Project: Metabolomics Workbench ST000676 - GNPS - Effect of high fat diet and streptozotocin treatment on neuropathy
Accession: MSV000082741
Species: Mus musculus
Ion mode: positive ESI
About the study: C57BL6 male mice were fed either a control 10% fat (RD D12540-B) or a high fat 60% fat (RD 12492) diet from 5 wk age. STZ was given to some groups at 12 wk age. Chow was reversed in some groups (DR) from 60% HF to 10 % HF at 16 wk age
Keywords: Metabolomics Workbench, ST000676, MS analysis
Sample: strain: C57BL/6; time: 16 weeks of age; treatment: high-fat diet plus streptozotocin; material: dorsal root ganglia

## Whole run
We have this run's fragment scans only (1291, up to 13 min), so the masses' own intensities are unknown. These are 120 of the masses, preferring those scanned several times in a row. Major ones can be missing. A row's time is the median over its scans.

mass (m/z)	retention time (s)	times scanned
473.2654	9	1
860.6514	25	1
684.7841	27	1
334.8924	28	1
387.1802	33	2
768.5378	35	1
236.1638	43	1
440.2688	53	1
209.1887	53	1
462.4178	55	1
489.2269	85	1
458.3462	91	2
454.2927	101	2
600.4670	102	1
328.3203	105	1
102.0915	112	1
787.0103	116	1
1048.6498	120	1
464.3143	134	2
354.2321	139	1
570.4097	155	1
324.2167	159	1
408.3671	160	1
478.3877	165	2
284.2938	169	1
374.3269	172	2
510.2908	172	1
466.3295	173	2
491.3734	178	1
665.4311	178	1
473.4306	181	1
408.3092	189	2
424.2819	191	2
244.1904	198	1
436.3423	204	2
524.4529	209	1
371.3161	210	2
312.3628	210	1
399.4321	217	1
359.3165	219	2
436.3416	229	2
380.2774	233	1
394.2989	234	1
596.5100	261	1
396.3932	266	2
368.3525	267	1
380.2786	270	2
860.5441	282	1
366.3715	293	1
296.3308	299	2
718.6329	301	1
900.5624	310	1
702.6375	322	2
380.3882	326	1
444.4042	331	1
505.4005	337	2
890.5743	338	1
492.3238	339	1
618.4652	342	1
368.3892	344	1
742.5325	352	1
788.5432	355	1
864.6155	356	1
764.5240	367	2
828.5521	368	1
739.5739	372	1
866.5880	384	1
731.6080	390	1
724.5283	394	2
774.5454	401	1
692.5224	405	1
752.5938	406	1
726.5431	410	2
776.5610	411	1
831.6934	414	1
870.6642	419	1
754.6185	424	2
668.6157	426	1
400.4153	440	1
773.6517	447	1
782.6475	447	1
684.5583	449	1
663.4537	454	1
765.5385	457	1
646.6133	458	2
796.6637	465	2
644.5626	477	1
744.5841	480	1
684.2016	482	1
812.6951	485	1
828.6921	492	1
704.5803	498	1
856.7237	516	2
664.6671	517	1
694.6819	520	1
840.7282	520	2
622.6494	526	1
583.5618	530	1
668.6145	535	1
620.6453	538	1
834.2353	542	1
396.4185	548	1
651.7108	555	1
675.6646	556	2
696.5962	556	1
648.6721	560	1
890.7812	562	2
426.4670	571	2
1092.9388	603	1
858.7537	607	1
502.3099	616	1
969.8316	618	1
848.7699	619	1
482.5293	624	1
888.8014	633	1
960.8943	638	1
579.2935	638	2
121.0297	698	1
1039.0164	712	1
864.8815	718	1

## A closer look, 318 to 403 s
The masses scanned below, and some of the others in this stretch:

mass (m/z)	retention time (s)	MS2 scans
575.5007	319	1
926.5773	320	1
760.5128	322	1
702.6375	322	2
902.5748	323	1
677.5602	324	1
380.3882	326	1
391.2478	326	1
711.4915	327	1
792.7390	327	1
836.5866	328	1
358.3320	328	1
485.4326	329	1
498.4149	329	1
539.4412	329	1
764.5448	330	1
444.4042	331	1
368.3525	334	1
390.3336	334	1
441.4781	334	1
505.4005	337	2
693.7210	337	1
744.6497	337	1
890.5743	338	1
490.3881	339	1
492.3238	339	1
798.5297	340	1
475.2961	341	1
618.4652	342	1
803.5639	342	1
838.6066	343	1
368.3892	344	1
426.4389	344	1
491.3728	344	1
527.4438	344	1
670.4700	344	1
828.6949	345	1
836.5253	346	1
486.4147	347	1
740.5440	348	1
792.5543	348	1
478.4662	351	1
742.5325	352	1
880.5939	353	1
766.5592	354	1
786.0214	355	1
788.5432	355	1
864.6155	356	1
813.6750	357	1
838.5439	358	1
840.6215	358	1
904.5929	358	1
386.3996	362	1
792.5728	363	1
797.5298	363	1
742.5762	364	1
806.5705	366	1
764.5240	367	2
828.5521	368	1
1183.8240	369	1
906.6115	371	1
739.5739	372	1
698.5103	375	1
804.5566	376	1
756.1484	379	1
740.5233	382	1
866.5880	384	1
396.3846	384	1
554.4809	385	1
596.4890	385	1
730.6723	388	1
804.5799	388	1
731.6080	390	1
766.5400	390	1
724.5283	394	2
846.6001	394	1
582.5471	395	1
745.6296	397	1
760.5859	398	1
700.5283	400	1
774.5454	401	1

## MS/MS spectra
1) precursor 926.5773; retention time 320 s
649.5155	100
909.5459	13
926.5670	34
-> PI 40:7, C49H81O13P, [M+NH4]+; phosphatidylinositol by its class-specific fragments. Sum composition; the individual chains are not resolved.
Peak formulas, by exact mass: 926.5670 C49H85NO13P+ precursor; 909.5459 C49H82O13P+ loss of NH3

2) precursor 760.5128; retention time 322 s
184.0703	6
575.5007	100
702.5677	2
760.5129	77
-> [M+H]+ of PS 34:2, C40H74NO10P (rule-based lipid annotation). Only the total of carbons and double bonds is known.
Peak formulas, by exact mass: 760.5129 C40H75NO10P+ precursor; 575.5007 C37H67O4+ loss of C3H8NO6P

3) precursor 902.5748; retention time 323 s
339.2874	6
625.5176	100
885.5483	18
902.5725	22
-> Ion C47H85NO13P+, likely [M+NH4]+ of C47H81O13P; structure open. Class: Glycerophospholipids.
Peak formulas, by exact mass: 902.5725 C47H85NO13P+ precursor; 885.5483 C47H82O13P+ loss of NH3; 339.2874 C21H39O3+

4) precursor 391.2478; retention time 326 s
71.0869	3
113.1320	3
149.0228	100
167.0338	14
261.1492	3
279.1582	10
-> Tentative formulas, best first: C23H35O5+, score 0.81. The first would be C23H34O5 as [M+H]+. Under C23H35O5+: assigned ions: 279.1582 C16H23O4+, 167.0338 C8H7O4+, 149.0228 C8H5O3+.

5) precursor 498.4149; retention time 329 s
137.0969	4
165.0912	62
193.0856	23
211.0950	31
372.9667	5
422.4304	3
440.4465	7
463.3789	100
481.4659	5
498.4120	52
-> Ion C29H56NO5+, likely [M+NH4]+ of C29H52O5; structure open.
Peak formulas, by exact mass: 498.4120 C29H56NO5+ precursor; 463.3789 C29H51O4+ loss of H2O + NH3; 211.0950 C11H15O4+; 193.0856 C11H13O3+; 165.0912 C10H13O2+; 137.0969 C9H13O+

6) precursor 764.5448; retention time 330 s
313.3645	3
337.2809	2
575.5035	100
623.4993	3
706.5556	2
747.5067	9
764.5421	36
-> phosphatidylglycerol (or its isomer BMP); PG 34:2; C40H75O10P; [M+NH4]+.
Peak formulas, by exact mass: 764.5421 C40H79NO10P+ precursor; 575.5035 C37H67O4+

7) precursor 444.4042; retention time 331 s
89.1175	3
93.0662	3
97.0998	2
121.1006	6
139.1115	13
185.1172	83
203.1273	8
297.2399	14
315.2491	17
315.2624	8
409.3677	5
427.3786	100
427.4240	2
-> Ion formula C26H54NO4+; adduct and structure open. Class: Fatty Acyls.
Peak formulas, by exact mass: 427.3786 C26H51O4+ loss of NH3; 409.3677 C26H49O3+ loss of H2O + NH3; 203.1273 C10H19O4+; 185.1172 C10H17O3+; 139.1115 C9H15O+; 121.1006 C9H13+

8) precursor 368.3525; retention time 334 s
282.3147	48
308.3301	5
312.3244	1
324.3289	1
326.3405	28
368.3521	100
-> Ion formula C23H46NO2+; adduct and structure open.
Peak formulas, by exact mass: 368.3521 C23H46NO2+ precursor; 326.3405 C21H44NO+ loss of C2H2O; 308.3301 C21H42N+ loss of C2H4O2; 282.3147 C19H40N+ loss of C4H6O2

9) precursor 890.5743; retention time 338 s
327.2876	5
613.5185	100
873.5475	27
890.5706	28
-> Ion C46H85NO13P+, likely [M+NH4]+ of C46H81O13P; structure open. Class: Glycerophospholipids.
Peak formulas, by exact mass: 890.5706 C46H85NO13P+ precursor; 873.5475 C46H82O13P+ loss of NH3; 613.5185 C40H69O4+; 327.2876 C20H39O3+

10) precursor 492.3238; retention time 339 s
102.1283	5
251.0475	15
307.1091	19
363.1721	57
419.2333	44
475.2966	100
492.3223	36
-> Ion C28H47NO4P+, likely [M+NH4]+ of C28H43O4P; structure open. Class: Organic phosphoric acids and derivatives.
Peak formulas, by exact mass: 492.3223 C28H47NO4P+ precursor; 475.2966 C28H44O4P+ loss of NH3; 419.2333 C24H36O4P+ loss of C4H11N; 363.1721 C20H28O4P+ loss of C8H19N; 307.1091 C16H20O4P+ loss of C12H27N
Possible structures for C28H43O4P [M+NH4]+ (probability): bis(2,4-ditert-butylphenyl) hydrogen phosphate, CC(C)(C)c1ccc(OP(=O)(O)Oc2ccc(C(C)(C)C)cc2C(C)(C)C)c(C(C)(C)C)c1, p=63%; other, p=37%

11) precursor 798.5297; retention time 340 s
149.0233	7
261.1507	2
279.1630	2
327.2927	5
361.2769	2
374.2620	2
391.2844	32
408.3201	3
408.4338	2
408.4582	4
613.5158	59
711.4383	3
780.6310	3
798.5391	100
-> Level 3: PS 37:4 | C43H76NO10P | [M+H]+.
Peak formulas, by exact mass: 613.5158 C40H69O4+ loss of C3H8NO6P; 408.4582 C28H58N+; 391.2844 C24H39O4+; 149.0233 C8H5O3+

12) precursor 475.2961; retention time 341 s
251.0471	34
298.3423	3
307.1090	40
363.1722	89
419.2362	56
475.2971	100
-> Comes out with scan 10, and the two masses fit one molecule, C28H43O4P, as [M+NH4]+ there and [M+H]+ here. [M+H]+ of C28H43O4P; best candidate, uncertain: bis(2,4-ditert-butylphenyl) hydrogen phosphate, CC(C)(C)c1ccc(OP(=O)(O)Oc2ccc(C(C)(C)C)cc2C(C)(C)C)c(C(C)(C)C)c1. Class: Organic phosphoric acids and derivatives.
Peak formulas, by exact mass: 475.2971 C28H44O4P+ precursor; 419.2362 C24H36O4P+ loss of C4H8; 363.1722 C20H28O4P+ loss of C8H16; 307.1090 C16H20O4P+ loss of C12H24
Possible structures for C28H43O4P [M+H]+ (probability): bis(2,4-ditert-butylphenyl) hydrogen phosphate, CC(C)(C)c1ccc(OP(=O)(O)Oc2ccc(C(C)(C)C)cc2C(C)(C)C)c(C(C)(C)C)c1, p=59%; other, p=41%

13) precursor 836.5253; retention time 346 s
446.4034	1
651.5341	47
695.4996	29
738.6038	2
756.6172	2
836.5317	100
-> Fragments are those of a phosphatidylethanolamine. Mass fits PE 44:12, C49H74NO8P, as [M+H]+. Sum composition; the individual chains are not resolved.
Peak formulas, by exact mass: 651.5341 C43H71O4+ loss of C6H4NO4P

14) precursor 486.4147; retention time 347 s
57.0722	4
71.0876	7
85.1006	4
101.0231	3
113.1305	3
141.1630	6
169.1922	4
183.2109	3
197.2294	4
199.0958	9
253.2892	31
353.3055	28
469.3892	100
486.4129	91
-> Ion C28H56NO5+, likely [M+NH4]+ of C28H52O5; structure open.
Peak formulas, by exact mass: 486.4129 C28H56NO5+ precursor; 469.3892 C28H53O5+ loss of NH3; 353.3055 C22H41O3+ loss of C6H15NO2; 253.2892 C18H37+; 199.0958 C10H15O4+; 141.1630 C10H21+; 85.1006 C6H13+

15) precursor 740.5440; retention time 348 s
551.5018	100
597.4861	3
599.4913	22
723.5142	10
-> [M+NH4]+ of PG 32:0, C38H75O10P (rule-based lipid annotation).
Peak formulas, by exact mass: 723.5142 C38H76O10P+ loss of NH3; 551.5018 C35H67O4+

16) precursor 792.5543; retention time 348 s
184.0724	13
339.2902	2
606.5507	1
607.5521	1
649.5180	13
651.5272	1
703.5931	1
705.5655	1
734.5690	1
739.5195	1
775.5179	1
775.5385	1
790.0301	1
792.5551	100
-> Precursor ion composition C45H79NO8P+; no structure assigned.
Peak formulas, by exact mass: 792.5551 C45H79NO8P+ precursor; 339.2902 C21H39O3+; 184.0724 C5H15NO4P+

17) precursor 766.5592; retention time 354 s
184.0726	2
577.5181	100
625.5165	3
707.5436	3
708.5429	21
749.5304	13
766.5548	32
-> Fragments are those of a phosphatidylglycerol (or its isomer BMP). Mass fits PG 34:1, C40H77O10P, as [M+NH4]+.
Peak formulas, by exact mass: 766.5548 C40H81NO10P+ precursor; 749.5304 C40H78O10P+ loss of NH3; 577.5181 C37H69O4+

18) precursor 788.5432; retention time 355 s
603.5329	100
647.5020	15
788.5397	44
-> Fragments are those of a phosphatidylserine. Mass fits PS 36:2, C42H78NO10P, as [M+H]+.
Peak formulas, by exact mass: 788.5397 C42H79NO10P+ precursor; 647.5020 C36H72O7P+ loss of C6H7NO3; 603.5329 C39H71O4+ loss of C3H8NO6P

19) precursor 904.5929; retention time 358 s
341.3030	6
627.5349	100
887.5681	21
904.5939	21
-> Ion C47H87NO13P+, likely [M+NH4]+ of C47H83O13P; structure open. Class: Glycerophospholipids.
Peak formulas, by exact mass: 904.5939 C47H87NO13P+ precursor; 887.5681 C47H84O13P+ loss of NH3; 627.5349 C41H71O4+; 341.3030 C21H41O3+

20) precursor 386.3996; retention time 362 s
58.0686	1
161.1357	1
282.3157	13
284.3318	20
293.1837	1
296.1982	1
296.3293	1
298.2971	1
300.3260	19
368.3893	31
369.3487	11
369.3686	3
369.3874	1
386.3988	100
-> Ion formula C24H52NO2+; adduct and structure open.
Peak formulas, by exact mass: 386.3988 C24H52NO2+ precursor; 368.3893 C24H50NO+ loss of H2O; 300.3260 C19H42NO+ loss of C5H10O; 284.3318 C19H42N+ loss of C5H10O2; 282.3157 C19H40N+ loss of C5H12O2

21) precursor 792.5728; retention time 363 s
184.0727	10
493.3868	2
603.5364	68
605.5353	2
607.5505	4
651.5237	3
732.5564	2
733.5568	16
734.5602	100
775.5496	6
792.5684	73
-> Lipid: PG 36:2 (C42H79O10P, [M+NH4]+).
Peak formulas, by exact mass: 792.5684 C42H83NO10P+ precursor; 775.5496 C42H80O10P+ loss of NH3; 603.5364 C39H71O4+

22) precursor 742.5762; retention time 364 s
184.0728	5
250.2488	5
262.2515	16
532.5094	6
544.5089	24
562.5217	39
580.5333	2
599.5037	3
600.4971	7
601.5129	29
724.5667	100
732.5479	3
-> Ion C42H80NO9+, likely [M+H]+ of C42H79NO9; structure open. Class: Sphingolipids.
Peak formulas, by exact mass: 724.5667 C42H78NO8+ loss of H2O; 562.5217 C36H68NO3+ loss of C6H12O6; 544.5089 C36H66NO2+ loss of C6H14O7; 532.5094 C35H66NO2+; 262.2515 C18H32N+

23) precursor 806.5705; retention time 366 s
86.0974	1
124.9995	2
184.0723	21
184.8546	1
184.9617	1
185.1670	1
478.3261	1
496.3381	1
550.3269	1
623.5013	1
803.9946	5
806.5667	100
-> PC 38:6, C46H80NO8P, [M+H]+; phosphatidylcholine by its class-specific fragments.
Peak formulas, by exact mass: 806.5667 C46H81NO8P+ precursor; 184.0723 C5H15NO4P+; 124.9995 C2H6O4P+

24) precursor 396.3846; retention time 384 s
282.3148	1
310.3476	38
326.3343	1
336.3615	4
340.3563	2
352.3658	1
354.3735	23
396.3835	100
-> Ion formula C25H50NO2+; adduct and structure open.
Peak formulas, by exact mass: 396.3835 C25H50NO2+ precursor; 354.3735 C23H48NO+ loss of C2H2O; 340.3563 C22H46NO+ loss of C3H4O; 336.3615 C23H46N+ loss of C2H4O2; 310.3476 C21H44N+ loss of C4H6O2

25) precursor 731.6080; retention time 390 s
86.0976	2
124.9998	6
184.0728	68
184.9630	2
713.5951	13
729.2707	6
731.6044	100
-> sphingomyelin; SM 36:1;O2; C41H83N2O6P; [M+H]+.
Peak formulas, by exact mass: 731.6044 C41H84N2O6P+ precursor; 713.5951 C41H82N2O5P+ loss of H2O; 184.0728 C5H15NO4P+; 124.9998 C2H6O4P+

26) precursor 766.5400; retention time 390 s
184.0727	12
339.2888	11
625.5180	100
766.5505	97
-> Ion formula C43H77NO8P+; adduct and structure open. Class: Glycerophospholipids.
Peak formulas, by exact mass: 625.5180 C41H69O4+ loss of C2H8NO4P; 339.2888 C21H39O3+; 184.0727 C5H15NO4P+

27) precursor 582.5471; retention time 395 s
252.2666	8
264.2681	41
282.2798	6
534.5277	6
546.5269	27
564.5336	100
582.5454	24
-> Lipid Cer 36:1;O3 (C36H71NO4, [M+H]+); chains and positions are not fixed.
Peak formulas, by exact mass: 582.5454 C36H72NO4+ precursor; 564.5336 C36H70NO3+ loss of H2O; 546.5269 C36H68NO2+ loss of 2 H2O; 282.2798 C18H36NO+; 264.2681 C18H34N+; 252.2666 C17H34N+

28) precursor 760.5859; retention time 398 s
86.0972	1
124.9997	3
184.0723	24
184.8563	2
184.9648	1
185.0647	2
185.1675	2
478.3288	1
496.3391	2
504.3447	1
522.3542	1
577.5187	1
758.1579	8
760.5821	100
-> PC 34:1, C42H82NO8P, [M+H]+; phosphatidylcholine by its class-specific fragments. Only the total of carbons and double bonds is known.
Peak formulas, by exact mass: 760.5821 C42H83NO8P+ precursor; 577.5187 C37H69O4+ loss of C5H14NO4P; 522.3542 C26H53NO7P+; 504.3447 C26H51NO6P+; 496.3391 C24H51NO7P+; 184.0723 C5H15NO4P+; 124.9997 C2H6O4P+; 86.0972 C5H12N+

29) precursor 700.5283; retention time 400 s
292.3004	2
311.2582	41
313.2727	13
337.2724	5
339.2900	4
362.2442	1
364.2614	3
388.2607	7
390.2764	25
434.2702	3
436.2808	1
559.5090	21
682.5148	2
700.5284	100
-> Ion C39H75NO7P+, likely [M+H]+ of C39H74NO7P; structure open. Class: Glycerophospholipids.
Peak formulas, by exact mass: 700.5284 C39H75NO7P+ precursor; 682.5148 C39H73NO6P+ loss of H2O; 559.5090 C37H67O3+ loss of C2H8NO4P; 390.2764 C20H41NO4P+; 388.2607 C20H39NO4P+; 339.2900 C21H39O3+; 337.2724 C21H37O3+; 313.2727 C19H37O3+; 311.2582 C19H35O3+; 292.3004 C20H38N+

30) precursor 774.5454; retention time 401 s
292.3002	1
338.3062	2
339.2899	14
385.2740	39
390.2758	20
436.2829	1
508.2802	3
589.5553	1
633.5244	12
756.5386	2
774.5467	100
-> Ion C45H77NO7P+, likely [M+H]+ of C45H76NO7P; structure open. Class: Glycerophospholipids.
Peak formulas, by exact mass: 774.5467 C45H77NO7P+ precursor; 633.5244 C43H69O3+ loss of C2H8NO4P; 508.2802 C27H43NO6P+; 390.2758 C20H41NO4P+; 385.2740 C25H37O3+; 339.2899 C21H39O3+; 338.3062 C21H40NO2+

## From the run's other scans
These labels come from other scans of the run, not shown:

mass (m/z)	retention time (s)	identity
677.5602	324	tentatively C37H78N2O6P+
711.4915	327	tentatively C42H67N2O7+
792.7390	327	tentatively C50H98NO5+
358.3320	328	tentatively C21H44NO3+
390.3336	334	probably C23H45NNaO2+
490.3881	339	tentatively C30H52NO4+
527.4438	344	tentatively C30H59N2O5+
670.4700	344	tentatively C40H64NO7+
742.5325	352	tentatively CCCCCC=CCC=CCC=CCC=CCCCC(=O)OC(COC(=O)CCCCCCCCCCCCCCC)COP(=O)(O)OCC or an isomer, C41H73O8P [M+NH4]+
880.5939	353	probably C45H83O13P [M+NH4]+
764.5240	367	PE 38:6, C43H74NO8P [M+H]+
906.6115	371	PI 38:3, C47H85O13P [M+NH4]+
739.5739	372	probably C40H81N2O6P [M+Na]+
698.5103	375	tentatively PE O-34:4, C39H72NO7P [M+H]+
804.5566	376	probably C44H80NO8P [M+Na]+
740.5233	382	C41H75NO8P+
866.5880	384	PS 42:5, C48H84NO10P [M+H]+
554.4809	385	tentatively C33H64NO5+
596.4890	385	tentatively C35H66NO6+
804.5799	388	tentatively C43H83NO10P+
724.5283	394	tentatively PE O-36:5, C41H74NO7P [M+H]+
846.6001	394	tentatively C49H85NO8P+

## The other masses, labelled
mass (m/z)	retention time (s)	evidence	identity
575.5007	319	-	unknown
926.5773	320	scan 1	PI 40:7, C49H81O13P [M+NH4]+
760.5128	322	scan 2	PS 34:2, C40H74NO10P [M+H]+
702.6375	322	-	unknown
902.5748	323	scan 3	probably C47H81O13P [M+NH4]+
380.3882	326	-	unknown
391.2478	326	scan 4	unknown
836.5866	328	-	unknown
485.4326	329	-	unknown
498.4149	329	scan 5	probably C29H52O5 [M+NH4]+
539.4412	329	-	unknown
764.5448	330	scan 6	PG 34:2 or its isomer BMP, C40H75O10P [M+NH4]+
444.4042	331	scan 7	C26H54NO4+
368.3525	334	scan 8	C23H46NO2+
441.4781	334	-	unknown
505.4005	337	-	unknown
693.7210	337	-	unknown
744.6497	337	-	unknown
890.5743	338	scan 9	probably C46H81O13P [M+NH4]+
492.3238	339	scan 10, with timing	probably [M+NH4]+ of the molecule that gives 475.2961 (C28H43O4P), usually a lab contaminant
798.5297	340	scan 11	PS 37:4, C43H76NO10P [M+H]+
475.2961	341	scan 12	tentatively bis(2,4-ditert-butylphenyl) hydrogen phosphate, C28H43O4P [M+H]+, usually a lab contaminant
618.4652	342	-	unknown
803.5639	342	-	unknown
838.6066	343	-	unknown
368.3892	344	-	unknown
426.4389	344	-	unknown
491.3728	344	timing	probably [M+Na]+ of the molecule that gives 486.4147 (C28H52O5)
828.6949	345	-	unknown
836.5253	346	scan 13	PE 44:12, C49H74NO8P [M+H]+
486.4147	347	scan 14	probably C28H52O5 [M+NH4]+
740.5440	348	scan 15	PG 32:0 or its isomer BMP, C38H75O10P [M+NH4]+
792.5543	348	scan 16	C45H79NO8P+
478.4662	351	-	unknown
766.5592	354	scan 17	PG 34:1 or its isomer BMP, C40H77O10P [M+NH4]+
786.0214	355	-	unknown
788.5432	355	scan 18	PS 36:2, C42H78NO10P [M+H]+
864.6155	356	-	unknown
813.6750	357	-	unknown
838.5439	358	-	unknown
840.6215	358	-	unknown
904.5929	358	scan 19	probably C47H83O13P [M+NH4]+
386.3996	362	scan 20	C24H52NO2+
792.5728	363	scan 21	PG 36:2 or its isomer BMP, C42H79O10P [M+NH4]+
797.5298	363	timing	probably [M+Na]+ of the molecule that gives 792.5728 (PG 36:2 or its isomer BMP)
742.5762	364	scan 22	probably C42H79NO9 [M+H]+
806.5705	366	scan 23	PC 38:6, C46H80NO8P [M+H]+
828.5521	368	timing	probably [M+Na]+ of the molecule that gives 806.5705 (PC 38:6)
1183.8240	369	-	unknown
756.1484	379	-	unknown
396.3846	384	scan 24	C25H50NO2+
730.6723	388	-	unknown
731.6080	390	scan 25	SM 36:1;O2, C41H83N2O6P [M+H]+
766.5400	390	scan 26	C43H77NO8P+
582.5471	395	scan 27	Cer 36:1;O3, C36H71NO4 [M+H]+
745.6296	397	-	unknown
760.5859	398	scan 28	PC 34:1, C42H82NO8P [M+H]+
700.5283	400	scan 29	probably C39H74NO7P [M+H]+
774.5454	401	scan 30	probably C45H76NO7P [M+H]+

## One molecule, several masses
- At 341 s, 2 masses probably come from one molecule, tentatively bis(2,4-ditert-butylphenyl) hydrogen phosphate (C28H43O4P), usually a lab contaminant: 475.2961 [M+H]+ and 492.3238 [M+NH4]+.
- At 347 s, 2 masses probably come from one molecule, C28H52O5: 486.4147 [M+NH4]+ and 491.3728 [M+Na]+.
- At 363 s, 2 masses probably come from one molecule, PG 36:2 or its isomer BMP (C42H79O10P): 792.5728 [M+NH4]+ and 797.5298 [M+Na]+.
- At 366 s, 2 masses probably come from one molecule, PC 38:6 (C46H80NO8P): 806.5705 [M+H]+ and 828.5521 [M+Na]+.